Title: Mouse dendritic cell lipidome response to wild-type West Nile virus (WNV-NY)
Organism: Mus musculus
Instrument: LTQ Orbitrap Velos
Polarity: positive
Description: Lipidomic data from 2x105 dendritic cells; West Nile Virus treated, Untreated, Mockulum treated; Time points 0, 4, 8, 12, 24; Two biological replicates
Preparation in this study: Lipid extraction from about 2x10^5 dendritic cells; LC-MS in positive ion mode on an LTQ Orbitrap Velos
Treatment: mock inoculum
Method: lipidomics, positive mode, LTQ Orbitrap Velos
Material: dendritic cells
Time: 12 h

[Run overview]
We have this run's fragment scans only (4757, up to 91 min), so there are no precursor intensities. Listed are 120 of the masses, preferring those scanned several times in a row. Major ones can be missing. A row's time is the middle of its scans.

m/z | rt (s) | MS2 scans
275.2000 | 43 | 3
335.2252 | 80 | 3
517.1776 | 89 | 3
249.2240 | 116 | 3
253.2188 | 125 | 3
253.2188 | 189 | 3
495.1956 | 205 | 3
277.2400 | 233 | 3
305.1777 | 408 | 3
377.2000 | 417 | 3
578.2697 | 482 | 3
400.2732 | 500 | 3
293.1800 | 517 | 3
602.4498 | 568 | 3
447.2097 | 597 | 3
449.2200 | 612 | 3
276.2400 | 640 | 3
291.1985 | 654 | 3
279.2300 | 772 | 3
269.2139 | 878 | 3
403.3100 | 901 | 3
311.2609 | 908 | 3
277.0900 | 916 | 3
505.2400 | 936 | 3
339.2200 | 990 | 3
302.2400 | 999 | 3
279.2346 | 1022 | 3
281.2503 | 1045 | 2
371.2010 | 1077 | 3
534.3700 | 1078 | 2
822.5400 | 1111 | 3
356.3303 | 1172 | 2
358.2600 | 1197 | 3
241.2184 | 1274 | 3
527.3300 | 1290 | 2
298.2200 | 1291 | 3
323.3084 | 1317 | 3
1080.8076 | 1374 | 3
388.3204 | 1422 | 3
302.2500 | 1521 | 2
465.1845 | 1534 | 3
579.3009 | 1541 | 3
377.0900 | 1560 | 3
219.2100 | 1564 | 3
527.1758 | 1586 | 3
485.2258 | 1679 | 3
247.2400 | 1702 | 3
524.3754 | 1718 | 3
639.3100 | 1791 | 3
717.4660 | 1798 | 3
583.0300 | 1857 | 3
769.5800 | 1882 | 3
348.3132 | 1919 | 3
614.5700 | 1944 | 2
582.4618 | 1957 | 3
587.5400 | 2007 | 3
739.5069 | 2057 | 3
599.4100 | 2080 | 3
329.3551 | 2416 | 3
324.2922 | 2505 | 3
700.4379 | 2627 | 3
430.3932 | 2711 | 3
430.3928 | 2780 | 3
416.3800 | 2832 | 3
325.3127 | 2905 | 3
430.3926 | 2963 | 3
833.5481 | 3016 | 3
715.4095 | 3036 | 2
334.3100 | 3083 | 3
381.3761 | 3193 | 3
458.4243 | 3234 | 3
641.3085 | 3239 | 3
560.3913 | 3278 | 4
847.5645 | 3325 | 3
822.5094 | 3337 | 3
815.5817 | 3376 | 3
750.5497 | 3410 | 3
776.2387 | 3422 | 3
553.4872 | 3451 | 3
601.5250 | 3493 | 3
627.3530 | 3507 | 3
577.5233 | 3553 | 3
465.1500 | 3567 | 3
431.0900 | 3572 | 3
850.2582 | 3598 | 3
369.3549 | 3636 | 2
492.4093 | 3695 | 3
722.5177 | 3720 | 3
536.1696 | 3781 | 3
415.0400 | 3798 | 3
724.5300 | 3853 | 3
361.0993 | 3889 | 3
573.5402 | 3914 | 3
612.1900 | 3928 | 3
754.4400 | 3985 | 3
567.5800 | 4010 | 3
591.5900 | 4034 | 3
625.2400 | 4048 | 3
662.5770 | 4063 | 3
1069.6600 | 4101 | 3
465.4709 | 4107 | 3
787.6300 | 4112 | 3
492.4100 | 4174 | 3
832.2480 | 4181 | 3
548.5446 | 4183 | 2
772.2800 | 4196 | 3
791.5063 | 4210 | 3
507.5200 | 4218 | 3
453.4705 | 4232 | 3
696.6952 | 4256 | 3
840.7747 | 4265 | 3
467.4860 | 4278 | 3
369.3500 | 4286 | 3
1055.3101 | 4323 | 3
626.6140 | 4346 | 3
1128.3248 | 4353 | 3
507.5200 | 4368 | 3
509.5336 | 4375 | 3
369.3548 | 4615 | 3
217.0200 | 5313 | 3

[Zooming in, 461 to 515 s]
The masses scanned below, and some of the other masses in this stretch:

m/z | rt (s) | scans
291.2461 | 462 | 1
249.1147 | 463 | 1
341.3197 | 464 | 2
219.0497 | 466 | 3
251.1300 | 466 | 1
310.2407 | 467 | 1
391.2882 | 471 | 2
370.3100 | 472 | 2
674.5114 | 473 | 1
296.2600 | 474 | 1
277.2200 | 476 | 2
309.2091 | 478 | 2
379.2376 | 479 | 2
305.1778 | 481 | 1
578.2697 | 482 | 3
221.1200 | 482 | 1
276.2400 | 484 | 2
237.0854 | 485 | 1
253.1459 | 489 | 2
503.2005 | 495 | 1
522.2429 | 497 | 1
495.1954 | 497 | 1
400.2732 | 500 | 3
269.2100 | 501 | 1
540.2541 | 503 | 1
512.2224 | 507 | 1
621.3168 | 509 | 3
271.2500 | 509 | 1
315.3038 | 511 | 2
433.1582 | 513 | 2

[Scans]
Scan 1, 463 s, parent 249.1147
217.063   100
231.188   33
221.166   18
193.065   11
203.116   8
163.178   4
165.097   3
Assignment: Tentative composition C14H17O4+. This scan alone may not settle the call. Much of the strong signal is not assigned to this ion.

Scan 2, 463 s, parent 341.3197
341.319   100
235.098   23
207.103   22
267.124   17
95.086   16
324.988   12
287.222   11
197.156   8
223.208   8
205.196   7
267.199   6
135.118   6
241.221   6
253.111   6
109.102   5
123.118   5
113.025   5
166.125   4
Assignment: Low-mass fragments fit 135.118 C10H15+, 123.118 C9H15+, 113.025 C5H5O3+, 109.102 C8H13+, 95.086 C7H11+. Formula: undetermined. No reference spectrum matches.

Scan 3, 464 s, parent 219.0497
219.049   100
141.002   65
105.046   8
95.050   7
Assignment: [M+H]+ of C12H10O2S; probably Diphenylsulfone, O=S(=O)(c1ccccc1)c1ccccc1 or a near isomer. (p = 0.87). Likely class: Benzene and substituted derivatives.
Ranked candidates for C12H10O2S [M+H]+:
  Diphenylsulfone, O=S(=O)(c1ccccc1)c1ccccc1 0.46
  other 0.54
Annotated peaks:
  219.049 precursor
  141.002 C6H5O2S+ (C6H6 lost)
  95.050 C6H7O+

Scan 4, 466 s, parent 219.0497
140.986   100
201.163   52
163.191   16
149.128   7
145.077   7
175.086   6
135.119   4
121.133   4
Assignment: Tentative composition C12H11O2S+. This scan alone may not settle the call. Much of the strong signal is not assigned to this ion.

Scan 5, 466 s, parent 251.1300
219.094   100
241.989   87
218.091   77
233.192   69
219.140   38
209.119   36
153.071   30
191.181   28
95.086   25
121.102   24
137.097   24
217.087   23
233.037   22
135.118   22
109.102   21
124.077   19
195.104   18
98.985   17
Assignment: Tentative composition C14H19O4+. The call may need more than this one scan.

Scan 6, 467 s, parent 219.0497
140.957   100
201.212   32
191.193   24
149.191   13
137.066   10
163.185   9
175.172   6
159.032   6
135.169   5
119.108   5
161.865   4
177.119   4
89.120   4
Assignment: Tentative composition C12H11O2S+. This scan alone may not settle the call. Much of the strong signal is not assigned to this ion.

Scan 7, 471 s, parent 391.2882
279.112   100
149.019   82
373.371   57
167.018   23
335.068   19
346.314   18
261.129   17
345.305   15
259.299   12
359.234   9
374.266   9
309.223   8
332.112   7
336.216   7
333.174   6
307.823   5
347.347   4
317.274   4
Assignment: Tentative composition C24H39O4+. This scan alone may not settle the call. Much of the strong signal is not assigned to this ion.

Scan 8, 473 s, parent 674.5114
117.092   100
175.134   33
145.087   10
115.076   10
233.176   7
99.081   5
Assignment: Likely PPG (11), CC(O)COC(C)COC(C)COC(C)COC(C)COC(C)COC(C)COC(C)COC(C)COC(C)COC(C)CO (C33H68O12, [M+NH4]+). (p = 0.70). Likely class: Organooxygen compounds.
Ranked candidates for C33H68O12 [M+NH4]+:
  PPG (11), CC(O)COC(C)COC(C)COC(C)COC(C)COC(C)COC(C)COC(C)COC(C)COC(C)COC(C)CO 0.70
  other 0.30
Annotated peaks:
  233.176 C12H25O4+
  175.134 C9H19O3+
  145.087 C7H13O3+
  117.092 C6H13O2+
  115.076 C6H11O2+
  99.081 C6H11O+

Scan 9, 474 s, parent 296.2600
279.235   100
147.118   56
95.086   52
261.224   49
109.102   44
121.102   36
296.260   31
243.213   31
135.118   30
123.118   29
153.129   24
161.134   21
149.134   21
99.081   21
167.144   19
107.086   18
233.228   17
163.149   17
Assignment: The ion is C18H34NO2+. (p = 1.00).
Annotated peaks:
  296.260 precursor
  279.235 C18H31O2+ (NH3 lost)
  261.224 C18H29O+ (H2O + NH3 lost)
  243.213 C18H27+ (2 H2O + NH3 lost)
  233.228 C17H29+ (CH5NO2 lost)
  167.144 C11H19O+
  163.149 C12H19+
  161.134 C12H17+
  153.129 C10H17O+
  149.134 C11H17+
  147.118 C11H15+
  135.118 C10H15+
  123.118 C9H15+
  121.102 C9H13+
  109.102 C8H13+
  107.086 C8H11+
  99.081 C6H11O+
  95.086 C7H11+

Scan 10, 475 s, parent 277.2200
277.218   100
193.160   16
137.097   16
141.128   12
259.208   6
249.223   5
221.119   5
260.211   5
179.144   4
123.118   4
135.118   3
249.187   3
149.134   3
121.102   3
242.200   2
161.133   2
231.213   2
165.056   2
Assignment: Formula: undetermined. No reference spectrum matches.

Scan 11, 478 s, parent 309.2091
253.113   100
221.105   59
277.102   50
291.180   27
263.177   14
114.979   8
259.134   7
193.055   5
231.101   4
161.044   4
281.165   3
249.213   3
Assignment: The ion is C18H29O4+. This scan alone may not settle the call. Much of the strong signal is not assigned to this ion.

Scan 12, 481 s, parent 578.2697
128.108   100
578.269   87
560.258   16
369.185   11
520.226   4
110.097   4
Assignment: Losses from the precursor: H2O to 560.258. Tentative formulas, best first: C26H46NO9P2+ 0.75. Top candidate: [M+H]+ of C26H45NO9P2. Assuming C26H46NO9P2+: fragments: 560.258 C26H44NO8P2+, 520.226 C23H40NO8P2+, 369.185 C19H30O5P+, 128.108 C7H14NO+. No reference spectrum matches.

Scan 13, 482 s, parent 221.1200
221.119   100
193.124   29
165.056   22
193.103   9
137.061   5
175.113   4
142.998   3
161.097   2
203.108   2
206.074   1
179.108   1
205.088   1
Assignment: C13H17O3+; most likely C13H16O3 as [M+H]+. No structure assigned. (p = 0.92).
Ranked candidates for C13H16O3 [M+H]+:
  8-methoxy-2,2-dimethyl-3,4-dihydrochromene-6-carbaldehyde, COc1cc(C=O)cc2c1OC(C)(C)CC2 0.10
  7-methoxy-2,2-dimethyl-3,4-dihydrochromene-6-carbaldehyde, COc1cc2c(cc1C=O)CCC(C)(C)O2 0.04
  2-hydroxy-4-methoxy-5-(2-methylbut-3-en-2-yl)benzaldehyde, C=CC(C)(C)c1cc(C=O)c(O)cc1OC 0.03
  other 0.83
Annotated peaks:
  221.119 precursor
  203.108 C13H15O2+ (H2O lost)
  193.124 C12H17O2+ (CO lost)
  179.108 C11H15O2+ (C2H2O lost)
  175.113 C12H15O+ (CH2O2 lost)
  165.056 C9H9O3+ (C4H8 lost)
  161.097 C11H13O+ (C2H4O2 lost)
  137.061 C8H9O2+ (C5H8O lost)

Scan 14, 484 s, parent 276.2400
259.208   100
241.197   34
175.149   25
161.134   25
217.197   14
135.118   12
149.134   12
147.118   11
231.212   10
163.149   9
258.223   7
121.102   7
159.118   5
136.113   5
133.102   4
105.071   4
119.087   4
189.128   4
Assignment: Formula: undetermined. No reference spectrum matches.

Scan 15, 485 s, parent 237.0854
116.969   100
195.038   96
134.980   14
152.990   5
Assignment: Probably not a sample metabolite as such: calcium adduct ion, CaC8H21O3S+. (p = 0.93)

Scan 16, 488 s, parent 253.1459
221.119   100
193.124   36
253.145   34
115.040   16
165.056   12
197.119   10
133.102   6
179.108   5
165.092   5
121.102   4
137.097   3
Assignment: C14H21O4+; most likely C14H20O4 as [M+H]+. No structure assigned. (p = 0.94).
Ranked candidates for C14H20O4 [M+H]+:
  COC(=O)CCC(=O)C1=C(C)C(=O)CCC1(C)C (in silico) 0.09
  COC(=O)C1(C)CC2C(=O)CC1(C)C(=O)C2(C)C 0.07
  other 0.84
Annotated peaks:
  253.145 precursor
  221.119 C13H17O3+ (CH4O lost)
  197.119 C11H17O3+ (C3H4O lost)
  193.124 C12H17O2+ (C2H4O2 lost)
  179.108 C11H15O2+ (C3H6O2 lost)
  165.092 C10H13O2+ (C4H8O2 lost)
  165.056 C9H9O3+ (C5H12O lost)
  133.102 C10H13+
  115.040 C5H7O3+

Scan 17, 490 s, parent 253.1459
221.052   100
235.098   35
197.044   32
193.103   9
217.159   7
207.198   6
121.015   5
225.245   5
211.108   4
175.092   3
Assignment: The ion is C14H21O4+. This scan alone may not settle the call. Much of the strong signal is not assigned to this ion.

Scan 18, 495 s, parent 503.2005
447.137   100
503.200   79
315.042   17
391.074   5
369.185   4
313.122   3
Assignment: Losses from the precursor: C4H8 to 447.137. Tentative formulas, best first: C23H37O8P2+ 0.42. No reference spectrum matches.

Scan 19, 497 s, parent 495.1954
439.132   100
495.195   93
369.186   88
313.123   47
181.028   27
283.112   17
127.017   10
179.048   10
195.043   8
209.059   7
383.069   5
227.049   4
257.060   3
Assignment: Losses from the precursor: C4H8 to 439.132. Tentative formulas, best first: C21H37O9P2+ 0.85. Top candidate: [M+H]+ of C21H36O9P2. Assuming C21H37O9P2+: assigned ions: 439.132 C17H29O9P2+, 383.069 C13H21O9P2+, 369.186 C19H30O5P+, 313.123 C15H22O5P+, 283.112 C14H20O4P+, 227.049 C10H12O4P+, 209.059 C7H14O5P+, 195.043 C6H12O5P+, 181.028 C5H10O5P+, 179.048 C6H12O4P+, 127.017 C2H8O4P+. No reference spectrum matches.

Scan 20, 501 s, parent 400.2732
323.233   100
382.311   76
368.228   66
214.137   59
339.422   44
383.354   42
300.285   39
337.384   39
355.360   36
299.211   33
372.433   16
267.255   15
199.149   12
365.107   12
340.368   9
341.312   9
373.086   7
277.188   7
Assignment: Tentative composition C21H38NO6+. Much of the strong signal is not assigned to this ion.

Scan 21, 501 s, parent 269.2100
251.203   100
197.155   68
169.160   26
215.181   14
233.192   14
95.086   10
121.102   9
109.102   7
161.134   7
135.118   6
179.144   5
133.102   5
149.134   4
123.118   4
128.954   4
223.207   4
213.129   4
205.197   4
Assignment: Low-mass fragments fit 121.102 C9H13+, 95.086 C7H11+. Formula: undetermined. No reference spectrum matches.

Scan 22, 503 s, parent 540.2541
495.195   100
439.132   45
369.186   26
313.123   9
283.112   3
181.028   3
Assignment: Losses from the precursor: C2H7N to 495.195. Tentative formulas, best first: C23H44NO9P2+ 0.17. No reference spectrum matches.

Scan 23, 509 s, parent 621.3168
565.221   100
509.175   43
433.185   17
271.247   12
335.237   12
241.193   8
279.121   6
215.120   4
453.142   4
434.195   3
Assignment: The ion is C33H51O7P2+. This scan alone may not settle the call. Much of the strong signal is not assigned to this ion.

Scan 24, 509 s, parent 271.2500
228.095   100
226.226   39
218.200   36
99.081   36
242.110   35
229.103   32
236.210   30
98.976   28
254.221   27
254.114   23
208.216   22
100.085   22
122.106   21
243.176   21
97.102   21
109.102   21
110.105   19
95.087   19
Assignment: Formula: undetermined. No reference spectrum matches.

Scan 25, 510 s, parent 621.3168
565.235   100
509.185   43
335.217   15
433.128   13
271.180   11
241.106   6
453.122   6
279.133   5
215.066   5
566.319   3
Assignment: The ion is C33H51O7P2+. This scan alone may not settle the call. Much of the strong signal is not assigned to this ion.

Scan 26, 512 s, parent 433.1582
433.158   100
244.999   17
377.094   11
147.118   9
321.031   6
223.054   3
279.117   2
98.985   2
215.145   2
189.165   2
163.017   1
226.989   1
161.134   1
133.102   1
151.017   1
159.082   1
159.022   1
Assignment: Losses from the precursor: C4H8 to 377.094. Low-mass fragments fit 161.134 C12H17+, 147.118 C11H15+. Tentative formulas, best first: C19H31O7P2+ 0.32. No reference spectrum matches.

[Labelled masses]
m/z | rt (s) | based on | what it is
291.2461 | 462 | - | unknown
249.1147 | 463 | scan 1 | tentatively C14H17O4+ (the spectrum may be mixed)
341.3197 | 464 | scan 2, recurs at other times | unknown (perhaps background, or a peak's tail)
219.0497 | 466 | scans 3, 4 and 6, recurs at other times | likely Diphenylsulfone or an isomer, C12H10O2S [M+H]+, usually a lab contaminant (perhaps background, or a peak's tail)
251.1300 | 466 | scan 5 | tentatively C14H19O4+
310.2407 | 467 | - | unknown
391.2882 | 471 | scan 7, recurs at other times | tentatively C24H39O4+ (the spectrum may be mixed) (perhaps background, or a peak's tail)
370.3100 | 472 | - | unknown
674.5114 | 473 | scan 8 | likely PPG (11), C33H68O12 [M+NH4]+, usually a lab contaminant
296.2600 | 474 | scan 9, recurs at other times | C18H34NO2+ (perhaps background, or a peak's tail)
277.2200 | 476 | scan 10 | unknown
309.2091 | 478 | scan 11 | probably C18H29O4+ (the spectrum may be mixed)
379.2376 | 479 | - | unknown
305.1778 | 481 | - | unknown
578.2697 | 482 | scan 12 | unknown
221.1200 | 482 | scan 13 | probably C13H16O3 [M+H]+
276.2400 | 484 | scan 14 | unknown
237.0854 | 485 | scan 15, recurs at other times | probably a calcium adduct ion (perhaps background, or a peak's tail)
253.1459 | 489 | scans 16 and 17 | probably C14H20O4 [M+H]+
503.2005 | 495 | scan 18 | unknown
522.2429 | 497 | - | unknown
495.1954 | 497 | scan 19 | unknown
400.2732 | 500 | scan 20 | tentatively C21H38NO6+ (the spectrum may be mixed)
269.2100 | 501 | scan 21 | unknown
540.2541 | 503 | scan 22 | unknown
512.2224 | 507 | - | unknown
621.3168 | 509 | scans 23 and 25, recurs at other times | probably C33H51O7P2+ (the spectrum may be mixed) (perhaps background, or a peak's tail)
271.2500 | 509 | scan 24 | unknown
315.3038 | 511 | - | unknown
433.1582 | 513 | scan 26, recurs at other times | unknown (perhaps background, or a peak's tail)